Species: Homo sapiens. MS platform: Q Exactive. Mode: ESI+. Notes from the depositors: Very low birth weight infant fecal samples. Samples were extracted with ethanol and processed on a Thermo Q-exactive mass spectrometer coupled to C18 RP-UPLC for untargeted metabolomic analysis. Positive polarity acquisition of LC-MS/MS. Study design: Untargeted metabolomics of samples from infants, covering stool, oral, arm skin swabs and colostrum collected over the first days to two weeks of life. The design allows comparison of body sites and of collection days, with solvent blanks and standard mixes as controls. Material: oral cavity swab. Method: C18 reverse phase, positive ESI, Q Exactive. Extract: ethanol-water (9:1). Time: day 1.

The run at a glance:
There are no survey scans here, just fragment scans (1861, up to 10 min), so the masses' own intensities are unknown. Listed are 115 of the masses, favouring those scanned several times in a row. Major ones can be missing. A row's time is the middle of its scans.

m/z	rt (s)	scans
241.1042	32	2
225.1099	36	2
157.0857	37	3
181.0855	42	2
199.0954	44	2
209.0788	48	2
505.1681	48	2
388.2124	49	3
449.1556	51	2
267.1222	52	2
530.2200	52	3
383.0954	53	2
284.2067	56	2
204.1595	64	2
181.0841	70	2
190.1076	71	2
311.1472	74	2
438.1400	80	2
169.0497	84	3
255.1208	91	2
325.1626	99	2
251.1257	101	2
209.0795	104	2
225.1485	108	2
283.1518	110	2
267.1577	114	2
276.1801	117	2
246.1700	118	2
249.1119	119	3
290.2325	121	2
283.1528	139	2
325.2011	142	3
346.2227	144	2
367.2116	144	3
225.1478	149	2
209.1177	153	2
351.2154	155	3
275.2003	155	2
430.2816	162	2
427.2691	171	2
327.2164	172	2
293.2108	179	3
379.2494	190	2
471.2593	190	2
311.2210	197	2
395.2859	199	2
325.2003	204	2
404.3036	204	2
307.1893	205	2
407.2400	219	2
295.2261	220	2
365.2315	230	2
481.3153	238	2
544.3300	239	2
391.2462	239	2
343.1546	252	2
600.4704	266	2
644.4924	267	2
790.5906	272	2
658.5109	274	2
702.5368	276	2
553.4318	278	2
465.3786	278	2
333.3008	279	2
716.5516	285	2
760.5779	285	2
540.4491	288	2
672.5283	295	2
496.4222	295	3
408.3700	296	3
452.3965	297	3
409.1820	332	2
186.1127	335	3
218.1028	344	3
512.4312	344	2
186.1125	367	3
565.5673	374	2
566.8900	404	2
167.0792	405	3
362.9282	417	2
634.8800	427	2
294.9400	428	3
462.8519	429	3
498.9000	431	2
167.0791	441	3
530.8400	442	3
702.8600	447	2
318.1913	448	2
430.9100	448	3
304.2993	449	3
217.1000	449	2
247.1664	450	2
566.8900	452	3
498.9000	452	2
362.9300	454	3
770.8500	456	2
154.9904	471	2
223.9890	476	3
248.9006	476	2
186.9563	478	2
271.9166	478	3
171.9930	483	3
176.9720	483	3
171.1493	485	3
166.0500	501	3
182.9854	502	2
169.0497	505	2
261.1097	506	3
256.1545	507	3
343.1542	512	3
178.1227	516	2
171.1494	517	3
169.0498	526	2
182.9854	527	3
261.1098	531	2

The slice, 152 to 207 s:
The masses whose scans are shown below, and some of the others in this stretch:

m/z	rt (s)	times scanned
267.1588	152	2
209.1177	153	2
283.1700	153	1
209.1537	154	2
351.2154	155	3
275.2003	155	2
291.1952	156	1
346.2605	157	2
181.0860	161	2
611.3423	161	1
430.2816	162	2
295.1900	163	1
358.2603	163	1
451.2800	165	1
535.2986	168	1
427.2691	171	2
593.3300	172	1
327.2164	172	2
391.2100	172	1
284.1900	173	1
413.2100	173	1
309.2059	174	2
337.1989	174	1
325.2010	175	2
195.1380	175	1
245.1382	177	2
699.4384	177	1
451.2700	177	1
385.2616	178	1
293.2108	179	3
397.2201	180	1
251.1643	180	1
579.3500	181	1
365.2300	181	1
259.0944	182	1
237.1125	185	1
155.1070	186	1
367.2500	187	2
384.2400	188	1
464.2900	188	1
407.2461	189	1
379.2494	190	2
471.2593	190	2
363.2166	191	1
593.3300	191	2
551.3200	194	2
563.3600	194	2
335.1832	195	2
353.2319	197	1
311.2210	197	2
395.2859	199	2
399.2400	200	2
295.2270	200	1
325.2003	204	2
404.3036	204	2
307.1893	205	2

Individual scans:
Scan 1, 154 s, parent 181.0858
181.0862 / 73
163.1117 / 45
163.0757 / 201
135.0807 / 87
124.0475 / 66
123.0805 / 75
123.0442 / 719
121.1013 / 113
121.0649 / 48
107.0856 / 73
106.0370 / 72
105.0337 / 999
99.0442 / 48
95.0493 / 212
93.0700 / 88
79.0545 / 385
Ion formula C10H13O3+; adduct and structure open. Likely class: Benzene and substituted derivatives.
Peak formulas, by exact mass:
79.0545: C6H7+
93.0700: C7H9+
95.0493: C6H7O+
99.0442: C5H7O2+
105.0337: C7H5O+
107.0856: C8H11+
121.0649: C8H9O+
123.0442: C7H7O2+
135.0807: C9H11O+
163.0757: C10H11O2+
181.0862: C10H13O3+ precursor

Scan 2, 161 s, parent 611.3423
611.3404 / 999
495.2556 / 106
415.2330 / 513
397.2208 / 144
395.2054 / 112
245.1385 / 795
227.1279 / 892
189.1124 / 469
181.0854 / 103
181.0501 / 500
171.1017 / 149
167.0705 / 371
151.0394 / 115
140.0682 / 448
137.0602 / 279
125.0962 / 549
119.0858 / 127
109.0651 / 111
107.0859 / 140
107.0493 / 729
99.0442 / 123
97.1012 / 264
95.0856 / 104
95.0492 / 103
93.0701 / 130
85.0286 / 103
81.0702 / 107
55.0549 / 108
By mass alone: 119.0858 C9H11+, 107.0859 C8H11+, 97.1012 C7H13+, 95.0856 C7H11+, 93.0701 C7H9+, 85.0286 C4H5O2+, 81.0702 C6H9+, 55.0549 C4H7+. Formula candidates: C32H51O11+, score 0.26. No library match.

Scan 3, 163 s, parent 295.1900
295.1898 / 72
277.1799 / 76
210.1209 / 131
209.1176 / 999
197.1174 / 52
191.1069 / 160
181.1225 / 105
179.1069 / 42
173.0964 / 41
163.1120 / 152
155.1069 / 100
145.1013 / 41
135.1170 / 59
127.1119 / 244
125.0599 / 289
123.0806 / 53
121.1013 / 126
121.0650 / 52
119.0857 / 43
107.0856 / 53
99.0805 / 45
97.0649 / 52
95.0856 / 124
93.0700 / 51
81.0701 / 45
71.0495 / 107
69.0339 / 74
C17H27O4+; most likely C17H26O4 as [M+H]+. No structure assigned.
Peak formulas, by exact mass:
69.0339: C4H5O+
71.0495: C4H7O+
81.0701: C6H9+
93.0700: C7H9+
95.0856: C7H11+
97.0649: C6H9O+
99.0805: C6H11O+
107.0856: C8H11+
119.0857: C9H11+
121.0650: C8H9O+
121.1013: C9H13+
125.0599: C7H9O2+
127.1119: C8H15O+
135.1170: C10H15+
145.1013: C11H13+
155.1069: C9H15O2+
163.1120: C11H15O+
179.1069: C11H15O2+
181.1225: C11H17O2+
191.1069: C12H15O2+
197.1174: C11H17O3+
209.1176: C12H17O3+
277.1799: C17H25O3+
295.1898: C17H27O4+ precursor

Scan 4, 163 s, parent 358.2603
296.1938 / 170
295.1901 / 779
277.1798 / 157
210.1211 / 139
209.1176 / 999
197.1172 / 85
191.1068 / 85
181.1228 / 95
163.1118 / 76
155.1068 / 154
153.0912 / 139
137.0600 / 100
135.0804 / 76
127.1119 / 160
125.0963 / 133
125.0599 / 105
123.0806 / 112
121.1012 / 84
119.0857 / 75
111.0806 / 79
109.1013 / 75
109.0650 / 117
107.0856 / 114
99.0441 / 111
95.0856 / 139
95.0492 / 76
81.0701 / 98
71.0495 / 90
Ion formula probably C19H36NO5+.
Peak formulas, by exact mass:
71.0495: C4H7O+
81.0701: C6H9+
95.0492: C6H7O+
95.0856: C7H11+
99.0441: C5H7O2+
107.0856: C8H11+
109.0650: C7H9O+
109.1013: C8H13+
111.0806: C7H11O+
119.0857: C9H11+
121.1012: C9H13+
125.0599: C7H9O2+
127.1119: C8H15O+
135.0804: C9H11O+
137.0600: C8H9O2+
153.0912: C9H13O2+
155.1068: C9H15O2+
163.1118: C11H15O+
181.1228: C11H17O2+
191.1068: C12H15O2+
197.1172: C11H17O3+
277.1798: C17H25O3+
295.1901: C17H27O4+

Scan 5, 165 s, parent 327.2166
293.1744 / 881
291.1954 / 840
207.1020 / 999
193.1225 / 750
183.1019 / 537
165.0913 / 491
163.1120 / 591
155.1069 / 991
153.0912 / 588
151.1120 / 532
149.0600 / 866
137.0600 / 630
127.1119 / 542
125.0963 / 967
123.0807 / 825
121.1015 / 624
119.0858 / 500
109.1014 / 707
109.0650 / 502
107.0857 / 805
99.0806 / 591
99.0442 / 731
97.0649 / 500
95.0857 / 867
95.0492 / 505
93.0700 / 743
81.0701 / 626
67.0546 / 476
C18H31O5+; most likely C18H30O5 as [M+H]+. No structure assigned.
Peak formulas, by exact mass:
67.0546: C5H7+
81.0701: C6H9+
93.0700: C7H9+
95.0492: C6H7O+
95.0857: C7H11+
97.0649: C6H9O+
99.0442: C5H7O2+
99.0806: C6H11O+
107.0857: C8H11+
109.0650: C7H9O+
109.1014: C8H13+
119.0858: C9H11+
121.1015: C9H13+
127.1119: C8H15O+
137.0600: C8H9O2+
149.0600: C9H9O2+
151.1120: C10H15O+
153.0912: C9H13O2+
155.1069: C9H15O2+
163.1120: C11H15O+
165.0913: C10H13O2+
183.1019: C10H15O3+
193.1225: C12H17O2+
291.1954: C18H27O3+
293.1744: C17H25O4+

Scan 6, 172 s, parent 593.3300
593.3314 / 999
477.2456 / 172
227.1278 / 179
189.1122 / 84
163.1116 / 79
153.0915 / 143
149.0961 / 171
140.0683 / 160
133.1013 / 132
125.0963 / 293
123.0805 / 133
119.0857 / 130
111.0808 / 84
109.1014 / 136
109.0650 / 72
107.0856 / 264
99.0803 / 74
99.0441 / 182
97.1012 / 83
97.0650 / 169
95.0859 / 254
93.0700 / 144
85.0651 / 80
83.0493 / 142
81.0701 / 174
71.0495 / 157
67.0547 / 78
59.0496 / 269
Ion formula probably C30H50NaO10+. This ion alone may not settle the call.
Peak formulas, by exact mass:
59.0496: C3H7O+
67.0547: C5H7+
71.0495: C4H7O+
81.0701: C6H9+
83.0493: C5H7O+
85.0651: C5H9O+
93.0700: C7H9+
95.0859: C7H11+
97.0650: C6H9O+
97.1012: C7H13+
99.0441: C5H7O2+
99.0803: C6H11O+
107.0856: C8H11+
109.0650: C7H9O+
109.1014: C8H13+
111.0808: C7H11O+
119.0857: C9H11+
133.1013: C10H13+
149.0961: C10H13O+
153.0915: C9H13O2+
163.1116: C11H15O+
189.1122: C9H17O4+
227.1278: C12H19O4+
477.2456: C24H38NaO8+
593.3314: C30H50NaO10+ precursor

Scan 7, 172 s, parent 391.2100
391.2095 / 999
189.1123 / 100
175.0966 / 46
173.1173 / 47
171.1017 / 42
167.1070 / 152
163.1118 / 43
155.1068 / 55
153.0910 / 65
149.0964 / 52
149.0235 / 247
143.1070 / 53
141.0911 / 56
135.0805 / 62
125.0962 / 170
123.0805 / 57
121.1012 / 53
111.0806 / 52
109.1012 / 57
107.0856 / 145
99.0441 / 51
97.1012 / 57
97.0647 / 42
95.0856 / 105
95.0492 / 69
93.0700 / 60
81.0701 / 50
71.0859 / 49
Ion formula probably C20H32NaO6+. This scan alone may not settle the call.
Peak formulas, by exact mass:
71.0859: C5H11+
81.0701: C6H9+
93.0700: C7H9+
95.0492: C6H7O+
95.0856: C7H11+
97.0647: C6H9O+
97.1012: C7H13+
99.0441: C5H7O2+
107.0856: C8H11+
109.1012: C8H13+
111.0806: C7H11O+
121.1012: C9H13+
135.0805: C9H11O+
141.0911: C8H13O2+
143.1070: C8H15O2+
149.0235: C8H5O3+
149.0964: C10H13O+
153.0910: C9H13O2+
155.1068: C9H15O2+
163.1118: C11H15O+
167.1070: C10H15O2+
171.1017: C9H15O3+
173.1173: C9H17O3+
175.0966: C8H15O4+
189.1123: C9H17O4+
391.2095: C20H32NaO6+ precursor

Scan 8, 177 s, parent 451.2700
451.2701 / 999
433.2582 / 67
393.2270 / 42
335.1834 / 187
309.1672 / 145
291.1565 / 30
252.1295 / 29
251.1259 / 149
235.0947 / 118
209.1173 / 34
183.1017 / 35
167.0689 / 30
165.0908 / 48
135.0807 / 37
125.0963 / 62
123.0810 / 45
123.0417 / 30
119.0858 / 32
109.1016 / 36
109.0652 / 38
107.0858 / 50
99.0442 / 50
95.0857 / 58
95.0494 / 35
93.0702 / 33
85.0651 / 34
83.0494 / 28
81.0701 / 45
Losses from the precursor: H2O to 433.2582. By mass alone: 119.0858 C9H11+, 109.1016 C8H13+, 107.0858 C8H11+, 95.0857 C7H11+, 93.0702 C7H9+, 81.0701 C6H9+. Formula: undetermined. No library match.

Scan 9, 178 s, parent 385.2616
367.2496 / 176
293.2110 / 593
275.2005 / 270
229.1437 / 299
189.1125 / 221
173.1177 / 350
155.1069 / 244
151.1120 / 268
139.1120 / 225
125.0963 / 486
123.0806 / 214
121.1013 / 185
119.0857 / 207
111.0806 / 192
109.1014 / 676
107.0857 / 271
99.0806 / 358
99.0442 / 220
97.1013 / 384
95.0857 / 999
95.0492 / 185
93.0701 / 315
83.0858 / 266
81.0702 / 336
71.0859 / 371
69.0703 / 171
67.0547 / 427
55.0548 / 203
Ion formula probably C21H37O6+.
Peak formulas, by exact mass:
55.0548: C4H7+
67.0547: C5H7+
69.0703: C5H9+
71.0859: C5H11+
81.0702: C6H9+
83.0858: C6H11+
93.0701: C7H9+
95.0492: C6H7O+
95.0857: C7H11+
97.1013: C7H13+
99.0442: C5H7O2+
99.0806: C6H11O+
107.0857: C8H11+
109.1014: C8H13+
111.0806: C7H11O+
119.0857: C9H11+
121.1013: C9H13+
139.1120: C9H15O+
151.1120: C10H15O+
155.1069: C9H15O2+
173.1177: C9H17O3+
189.1125: C9H17O4+
229.1437: C12H21O4+
275.2005: C18H27O2+
293.2110: C18H29O3+
367.2496: C21H35O5+

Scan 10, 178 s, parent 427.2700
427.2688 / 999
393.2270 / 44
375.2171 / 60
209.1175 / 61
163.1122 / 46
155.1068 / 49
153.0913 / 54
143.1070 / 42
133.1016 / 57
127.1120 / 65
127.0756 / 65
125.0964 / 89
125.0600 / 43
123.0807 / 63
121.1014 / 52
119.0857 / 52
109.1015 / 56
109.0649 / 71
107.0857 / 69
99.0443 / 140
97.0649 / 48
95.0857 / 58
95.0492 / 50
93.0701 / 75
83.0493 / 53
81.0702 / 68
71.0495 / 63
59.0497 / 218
Ion formula probably C23H39O7+. This scan alone may not settle the call.
Peak formulas, by exact mass:
59.0497: C3H7O+
71.0495: C4H7O+
81.0702: C6H9+
83.0493: C5H7O+
93.0701: C7H9+
95.0492: C6H7O+
95.0857: C7H11+
97.0649: C6H9O+
99.0443: C5H7O2+
107.0857: C8H11+
109.0649: C7H9O+
109.1015: C8H13+
119.0857: C9H11+
121.1014: C9H13+
125.0600: C7H9O2+
127.0756: C7H11O2+
127.1120: C8H15O+
133.1016: C10H13+
143.1070: C8H15O2+
153.0913: C9H13O2+
155.1068: C9H15O2+
163.1122: C11H15O+
209.1175: C12H17O3+
375.2171: C22H31O5+
393.2270: C22H33O6+
427.2688: C23H39O7+ precursor

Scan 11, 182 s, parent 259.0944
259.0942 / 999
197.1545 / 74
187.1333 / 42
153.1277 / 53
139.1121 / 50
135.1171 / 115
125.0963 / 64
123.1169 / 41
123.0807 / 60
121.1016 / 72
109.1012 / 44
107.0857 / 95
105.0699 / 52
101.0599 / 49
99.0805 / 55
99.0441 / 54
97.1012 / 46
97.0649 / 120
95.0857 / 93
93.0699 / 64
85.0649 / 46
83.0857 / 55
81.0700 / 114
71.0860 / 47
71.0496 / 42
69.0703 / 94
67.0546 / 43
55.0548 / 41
C13H16NaO4+; most likely C13H16O4 as [M+Na]+. No structure assigned.
Peak formulas, by exact mass:
55.0548: C4H7+
67.0546: C5H7+
69.0703: C5H9+
71.0496: C4H7O+
71.0860: C5H11+
81.0700: C6H9+
83.0857: C6H11+
85.0649: C5H9O+
93.0699: C7H9+
95.0857: C7H11+
97.0649: C6H9O+
97.1012: C7H13+
99.0441: C5H7O2+
99.0805: C6H11O+
101.0599: C5H9O2+
105.0699: C8H9+
107.0857: C8H11+
109.1012: C8H13+
121.1016: C9H13+
123.1169: C9H15+
135.1171: C10H15+
139.1121: C9H15O+
259.0942: C13H16NaO4+ precursor

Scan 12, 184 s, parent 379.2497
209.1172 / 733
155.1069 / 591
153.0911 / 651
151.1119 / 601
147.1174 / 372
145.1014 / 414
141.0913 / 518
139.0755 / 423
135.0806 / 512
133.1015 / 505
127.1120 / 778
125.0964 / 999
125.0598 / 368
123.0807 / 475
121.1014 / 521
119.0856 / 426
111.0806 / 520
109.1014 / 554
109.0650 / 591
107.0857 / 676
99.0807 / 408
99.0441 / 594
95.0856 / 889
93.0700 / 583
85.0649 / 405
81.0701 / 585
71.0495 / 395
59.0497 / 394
C22H35O5+; most likely C22H34O5 as [M+H]+. No structure assigned.
Peak formulas, by exact mass:
59.0497: C3H7O+
71.0495: C4H7O+
81.0701: C6H9+
85.0649: C5H9O+
93.0700: C7H9+
95.0856: C7H11+
99.0441: C5H7O2+
99.0807: C6H11O+
107.0857: C8H11+
109.0650: C7H9O+
109.1014: C8H13+
111.0806: C7H11O+
119.0856: C9H11+
121.1014: C9H13+
125.0598: C7H9O2+
127.1120: C8H15O+
133.1015: C10H13+
135.0806: C9H11O+
139.0755: C8H11O2+
141.0913: C8H13O2+
145.1014: C11H13+
147.1174: C11H15+
151.1119: C10H15O+
153.0911: C9H13O2+
155.1069: C9H15O2+
209.1172: C12H17O3+

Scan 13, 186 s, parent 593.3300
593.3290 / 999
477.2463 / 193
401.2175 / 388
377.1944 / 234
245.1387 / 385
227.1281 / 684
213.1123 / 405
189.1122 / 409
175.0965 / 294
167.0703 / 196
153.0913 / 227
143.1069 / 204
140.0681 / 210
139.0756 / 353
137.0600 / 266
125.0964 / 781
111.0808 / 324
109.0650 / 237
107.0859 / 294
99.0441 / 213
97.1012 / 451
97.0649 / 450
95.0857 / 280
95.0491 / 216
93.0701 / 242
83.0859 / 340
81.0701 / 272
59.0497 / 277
Ion formula probably C30H50NaO10+. This ion alone may not settle the call.
Peak formulas, by exact mass:
59.0497: C3H7O+
81.0701: C6H9+
83.0859: C6H11+
93.0701: C7H9+
95.0491: C6H7O+
95.0857: C7H11+
97.0649: C6H9O+
97.1012: C7H13+
99.0441: C5H7O2+
107.0859: C8H11+
109.0650: C7H9O+
111.0808: C7H11O+
137.0600: C8H9O2+
139.0756: C8H11O2+
143.1069: C8H15O2+
153.0913: C9H13O2+
167.0703: C9H11O3+
175.0965: C8H15O4+
189.1122: C9H17O4+
213.1123: C11H17O4+
227.1281: C12H19O4+
245.1387: C12H21O5+
477.2463: C24H38NaO8+
593.3290: C30H50NaO10+ precursor

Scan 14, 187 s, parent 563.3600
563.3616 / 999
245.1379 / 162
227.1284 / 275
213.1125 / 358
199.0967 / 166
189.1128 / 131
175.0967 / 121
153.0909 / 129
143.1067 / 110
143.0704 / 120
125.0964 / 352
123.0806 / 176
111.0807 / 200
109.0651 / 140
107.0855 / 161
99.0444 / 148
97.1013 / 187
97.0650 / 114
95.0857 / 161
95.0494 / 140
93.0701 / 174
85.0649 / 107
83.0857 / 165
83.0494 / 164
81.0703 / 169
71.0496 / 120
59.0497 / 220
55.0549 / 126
By mass alone: 107.0855 C8H11+, 97.1013 C7H13+, 95.0857 C7H11+, 93.0701 C7H9+, 83.0857 C6H11+, 81.0703 C6H9+, 71.0496 C4H7O+, 59.0497 C3H7O+, 55.0549 C4H7+. Formula candidates: C32H51O8+, score 0.23. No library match.

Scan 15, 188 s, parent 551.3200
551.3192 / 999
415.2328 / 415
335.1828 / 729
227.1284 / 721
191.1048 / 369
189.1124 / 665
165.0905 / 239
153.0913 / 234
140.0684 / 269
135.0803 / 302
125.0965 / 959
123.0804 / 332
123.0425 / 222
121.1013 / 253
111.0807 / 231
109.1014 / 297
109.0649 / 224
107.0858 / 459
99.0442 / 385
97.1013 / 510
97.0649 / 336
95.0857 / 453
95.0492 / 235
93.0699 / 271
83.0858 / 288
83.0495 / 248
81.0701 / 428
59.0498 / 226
By mass alone: 121.1013 C9H13+, 109.1014 C8H13+, 107.0858 C8H11+, 97.1013 C7H13+, 95.0857 C7H11+, 93.0699 C7H9+, 83.0858 C6H11+, 81.0701 C6H9+, 59.0498 C3H7O+. Formula: undetermined. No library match.

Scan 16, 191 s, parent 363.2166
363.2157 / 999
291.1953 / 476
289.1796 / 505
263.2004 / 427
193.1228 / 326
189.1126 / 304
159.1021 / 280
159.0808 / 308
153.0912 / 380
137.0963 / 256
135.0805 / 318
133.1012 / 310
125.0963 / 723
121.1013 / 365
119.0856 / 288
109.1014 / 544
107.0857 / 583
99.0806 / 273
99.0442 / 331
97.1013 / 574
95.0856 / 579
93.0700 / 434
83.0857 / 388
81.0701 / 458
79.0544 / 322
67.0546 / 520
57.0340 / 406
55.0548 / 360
Ion formula C21H31O5+; adduct and structure open.
Peak formulas, by exact mass:
55.0548: C4H7+
57.0340: C3H5O+
67.0546: C5H7+
79.0544: C6H7+
81.0701: C6H9+
83.0857: C6H11+
93.0700: C7H9+
95.0856: C7H11+
97.1013: C7H13+
99.0442: C5H7O2+
99.0806: C6H11O+
107.0857: C8H11+
109.1014: C8H13+
119.0856: C9H11+
121.1013: C9H13+
133.1012: C10H13+
135.0805: C9H11O+
137.0963: C9H13O+
153.0912: C9H13O2+
159.0808: C11H11O+
159.1021: C8H15O3+
189.1126: C9H17O4+
193.1228: C12H17O2+
263.2004: C17H27O2+
289.1796: C18H25O3+
291.1953: C18H27O3+
363.2157: C21H31O5+ precursor

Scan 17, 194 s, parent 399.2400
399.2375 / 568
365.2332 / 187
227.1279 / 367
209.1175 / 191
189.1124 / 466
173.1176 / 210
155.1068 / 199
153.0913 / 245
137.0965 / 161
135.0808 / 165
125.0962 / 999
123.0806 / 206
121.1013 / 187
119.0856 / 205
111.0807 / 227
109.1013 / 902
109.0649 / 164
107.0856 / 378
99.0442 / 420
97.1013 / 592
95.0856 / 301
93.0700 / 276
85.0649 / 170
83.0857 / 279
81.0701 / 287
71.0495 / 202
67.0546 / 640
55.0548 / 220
C21H35O7+; most likely C21H34O7 as [M+H]+. No structure assigned.
Peak formulas, by exact mass:
55.0548: C4H7+
67.0546: C5H7+
71.0495: C4H7O+
81.0701: C6H9+
83.0857: C6H11+
85.0649: C5H9O+
93.0700: C7H9+
95.0856: C7H11+
97.1013: C7H13+
99.0442: C5H7O2+
107.0856: C8H11+
109.0649: C7H9O+
109.1013: C8H13+
111.0807: C7H11O+
119.0856: C9H11+
121.1013: C9H13+
135.0808: C9H11O+
137.0965: C9H13O+
153.0913: C9H13O2+
155.1068: C9H15O2+
173.1176: C9H17O3+
189.1124: C9H17O4+
209.1175: C12H17O3+
227.1279: C12H19O4+
399.2375: C21H35O7+ precursor

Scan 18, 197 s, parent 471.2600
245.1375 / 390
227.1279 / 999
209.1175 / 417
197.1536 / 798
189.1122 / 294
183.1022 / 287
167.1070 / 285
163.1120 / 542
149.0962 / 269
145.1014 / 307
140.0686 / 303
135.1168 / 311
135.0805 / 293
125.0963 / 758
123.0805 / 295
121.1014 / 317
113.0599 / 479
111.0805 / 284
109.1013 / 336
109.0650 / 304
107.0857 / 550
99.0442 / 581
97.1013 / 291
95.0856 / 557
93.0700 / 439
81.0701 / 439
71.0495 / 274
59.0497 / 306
By mass alone: 145.1014 C11H13+, 135.1168 C10H15+, 121.1014 C9H13+, 109.1013 C8H13+, 107.0857 C8H11+, 97.1013 C7H13+, 95.0856 C7H11+, 93.0700 C7H9+, 81.0701 C6H9+, 59.0497 C3H7O+. Formula candidates: C24H39O9+, score 0.39. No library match.

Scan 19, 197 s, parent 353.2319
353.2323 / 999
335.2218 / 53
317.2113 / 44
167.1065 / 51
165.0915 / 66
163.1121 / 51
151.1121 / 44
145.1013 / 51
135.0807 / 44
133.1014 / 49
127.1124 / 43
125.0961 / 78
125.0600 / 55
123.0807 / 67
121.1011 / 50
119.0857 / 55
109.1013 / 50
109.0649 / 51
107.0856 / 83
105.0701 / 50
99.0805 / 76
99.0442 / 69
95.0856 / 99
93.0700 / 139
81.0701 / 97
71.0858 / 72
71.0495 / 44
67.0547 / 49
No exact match. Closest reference: FA 20:3;O2 ([M+H]+ 339.2530), shifted by +13.9793 (+O -H2). Ion C20H33O5+, neutral C20H32O5. Treat the relationship as a lead only.
Peak formulas, by exact mass:
67.0547: C5H7+
71.0495: C4H7O+
71.0858: C5H11+
81.0701: C6H9+
93.0700: C7H9+
95.0856: C7H11+
99.0805: C6H11O+
105.0701: C8H9+
107.0856: C8H11+
109.0649: C7H9O+
109.1013: C8H13+
119.0857: C9H11+
121.1011: C9H13+
125.0600: C7H9O2+
133.1014: C10H13+
135.0807: C9H11O+
145.1013: C11H13+
151.1121: C10H15O+
163.1121: C11H15O+
317.2113: C20H29O3+
353.2323: C20H33O5+ precursor

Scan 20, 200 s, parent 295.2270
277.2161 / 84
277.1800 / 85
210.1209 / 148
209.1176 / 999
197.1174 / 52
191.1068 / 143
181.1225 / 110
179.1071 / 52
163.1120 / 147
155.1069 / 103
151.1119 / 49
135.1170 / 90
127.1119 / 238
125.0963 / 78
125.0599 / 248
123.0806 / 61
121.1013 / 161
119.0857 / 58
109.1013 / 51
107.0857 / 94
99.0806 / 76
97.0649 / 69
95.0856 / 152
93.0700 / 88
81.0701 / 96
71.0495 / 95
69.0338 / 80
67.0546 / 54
Ion formula probably C18H31O3+.
Peak formulas, by exact mass:
67.0546: C5H7+
69.0338: C4H5O+
71.0495: C4H7O+
81.0701: C6H9+
93.0700: C7H9+
95.0856: C7H11+
97.0649: C6H9O+
99.0806: C6H11O+
107.0857: C8H11+
109.1013: C8H13+
119.0857: C9H11+
121.1013: C9H13+
125.0599: C7H9O2+
127.1119: C8H15O+
135.1170: C10H15+
151.1119: C10H15O+
155.1069: C9H15O2+
163.1120: C11H15O+
179.1071: C11H15O2+
181.1225: C11H17O2+
197.1174: C11H17O3+
209.1176: C12H17O3+
277.2161: C18H29O2+

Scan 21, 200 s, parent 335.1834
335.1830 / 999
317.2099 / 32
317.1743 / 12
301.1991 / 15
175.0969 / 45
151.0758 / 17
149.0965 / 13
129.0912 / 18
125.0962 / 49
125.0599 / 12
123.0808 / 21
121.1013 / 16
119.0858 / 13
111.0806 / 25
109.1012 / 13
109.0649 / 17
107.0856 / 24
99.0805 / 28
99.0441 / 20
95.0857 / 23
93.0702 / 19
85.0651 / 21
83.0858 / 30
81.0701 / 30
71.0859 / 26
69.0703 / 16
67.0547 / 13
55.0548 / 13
C17H28NaO5+; most likely C17H28O5 as [M+Na]+. No structure assigned.
Peak formulas, by exact mass:
55.0548: C4H7+
67.0547: C5H7+
69.0703: C5H9+
71.0859: C5H11+
81.0701: C6H9+
83.0858: C6H11+
85.0651: C5H9O+
93.0702: C7H9+
95.0857: C7H11+
99.0441: C5H7O2+
99.0805: C6H11O+
107.0856: C8H11+
109.0649: C7H9O+
109.1012: C8H13+
111.0806: C7H11O+
119.0858: C9H11+
121.1013: C9H13+
125.0599: C7H9O2+
129.0912: C7H13O2+
149.0965: C10H13O+
151.0758: C9H11O2+
175.0969: C8H15O4+
317.1743: C17H26NaO4+
335.1830: C17H28NaO5+ precursor

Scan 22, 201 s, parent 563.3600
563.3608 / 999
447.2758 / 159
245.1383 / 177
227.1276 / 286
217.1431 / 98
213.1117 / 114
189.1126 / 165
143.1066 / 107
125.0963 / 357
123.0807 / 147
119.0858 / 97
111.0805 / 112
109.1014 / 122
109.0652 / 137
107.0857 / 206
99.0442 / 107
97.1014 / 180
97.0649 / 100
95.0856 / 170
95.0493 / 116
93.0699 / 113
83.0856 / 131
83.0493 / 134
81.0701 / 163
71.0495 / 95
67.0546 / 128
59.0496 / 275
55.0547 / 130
By mass alone: 119.0858 C9H11+, 109.1014 C8H13+, 107.0857 C8H11+, 97.1014 C7H13+, 95.0856 C7H11+, 93.0699 C7H9+, 83.0856 C6H11+, 81.0701 C6H9+, 67.0546 C5H7+, 59.0496 C3H7O+, 55.0547 C4H7+. Formula candidates: C32H51O8+, score 0.24. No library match.

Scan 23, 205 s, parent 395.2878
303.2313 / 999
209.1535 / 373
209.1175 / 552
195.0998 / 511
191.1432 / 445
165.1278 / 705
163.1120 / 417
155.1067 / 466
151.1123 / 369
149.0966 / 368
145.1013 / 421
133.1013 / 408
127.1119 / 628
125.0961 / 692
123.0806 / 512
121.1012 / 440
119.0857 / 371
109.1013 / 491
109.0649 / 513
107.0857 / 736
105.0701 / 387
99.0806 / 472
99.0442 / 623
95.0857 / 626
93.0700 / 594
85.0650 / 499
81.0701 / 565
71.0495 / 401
By mass alone: 145.1013 C11H13+, 133.1013 C10H13+, 121.1012 C9H13+, 119.0857 C9H11+, 109.1013 C8H13+, 107.0857 C8H11+, 105.0701 C8H9+, 95.0857 C7H11+, 93.0700 C7H9+, 81.0701 C6H9+. Formula candidates: C22H39N2O4+, score 0.13. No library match.

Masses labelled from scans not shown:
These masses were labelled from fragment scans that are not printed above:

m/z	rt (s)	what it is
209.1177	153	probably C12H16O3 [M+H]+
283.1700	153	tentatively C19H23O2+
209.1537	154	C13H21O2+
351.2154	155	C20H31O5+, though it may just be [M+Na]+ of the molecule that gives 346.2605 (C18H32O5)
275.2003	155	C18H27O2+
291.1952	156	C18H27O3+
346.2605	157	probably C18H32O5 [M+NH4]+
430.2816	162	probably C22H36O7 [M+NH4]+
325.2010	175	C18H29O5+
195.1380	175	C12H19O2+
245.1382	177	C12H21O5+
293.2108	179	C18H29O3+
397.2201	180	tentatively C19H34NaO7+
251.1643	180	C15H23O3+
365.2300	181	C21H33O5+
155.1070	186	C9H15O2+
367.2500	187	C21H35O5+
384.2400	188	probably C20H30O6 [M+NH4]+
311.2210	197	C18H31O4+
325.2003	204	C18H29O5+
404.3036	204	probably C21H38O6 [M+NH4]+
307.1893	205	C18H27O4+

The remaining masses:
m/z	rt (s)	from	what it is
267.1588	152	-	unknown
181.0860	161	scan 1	C10H13O3+
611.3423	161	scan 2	unknown
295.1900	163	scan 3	probably C17H26O4 [M+H]+
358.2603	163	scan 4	tentatively C19H36NO5+
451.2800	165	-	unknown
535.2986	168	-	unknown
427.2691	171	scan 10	tentatively C23H39O7+
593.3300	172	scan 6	tentatively C30H50NaO10+
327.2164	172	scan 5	probably C18H30O5 [M+H]+
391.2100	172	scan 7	tentatively C20H32NaO6+
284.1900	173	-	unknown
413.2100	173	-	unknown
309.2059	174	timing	probably [M+H-H2O]+ of the molecule that gives 327.2164 (C18H30O5)
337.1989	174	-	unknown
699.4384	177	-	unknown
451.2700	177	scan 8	unknown
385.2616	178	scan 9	tentatively C21H37O6+
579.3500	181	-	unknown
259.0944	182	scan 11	probably C13H16O4 [M+Na]+
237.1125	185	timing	probably [M+H]+ of the molecule that gives 259.0944 (C13H16O4)
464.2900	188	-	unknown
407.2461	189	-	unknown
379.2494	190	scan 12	probably C22H34O5 [M+H]+
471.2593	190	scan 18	unknown
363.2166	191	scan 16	C21H31O5+
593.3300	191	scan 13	tentatively C30H50NaO10+
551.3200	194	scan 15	unknown
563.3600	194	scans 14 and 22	unknown
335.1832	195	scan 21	probably C17H28O5 [M+Na]+
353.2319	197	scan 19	probably C20H32O5 [M+H]+
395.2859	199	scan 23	unknown
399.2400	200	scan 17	probably C21H34O7 [M+H]+
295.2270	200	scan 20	tentatively C18H31O3+

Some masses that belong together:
- At 172 s, 2 masses probably come from one molecule, C18H30O5: 327.2164 [M+H]+ and 309.2059 [M+H-H2O]+.
- At 182 s, 2 masses probably come from one molecule, C13H16O4: 259.0944 [M+Na]+ and 237.1125 [M+H]+.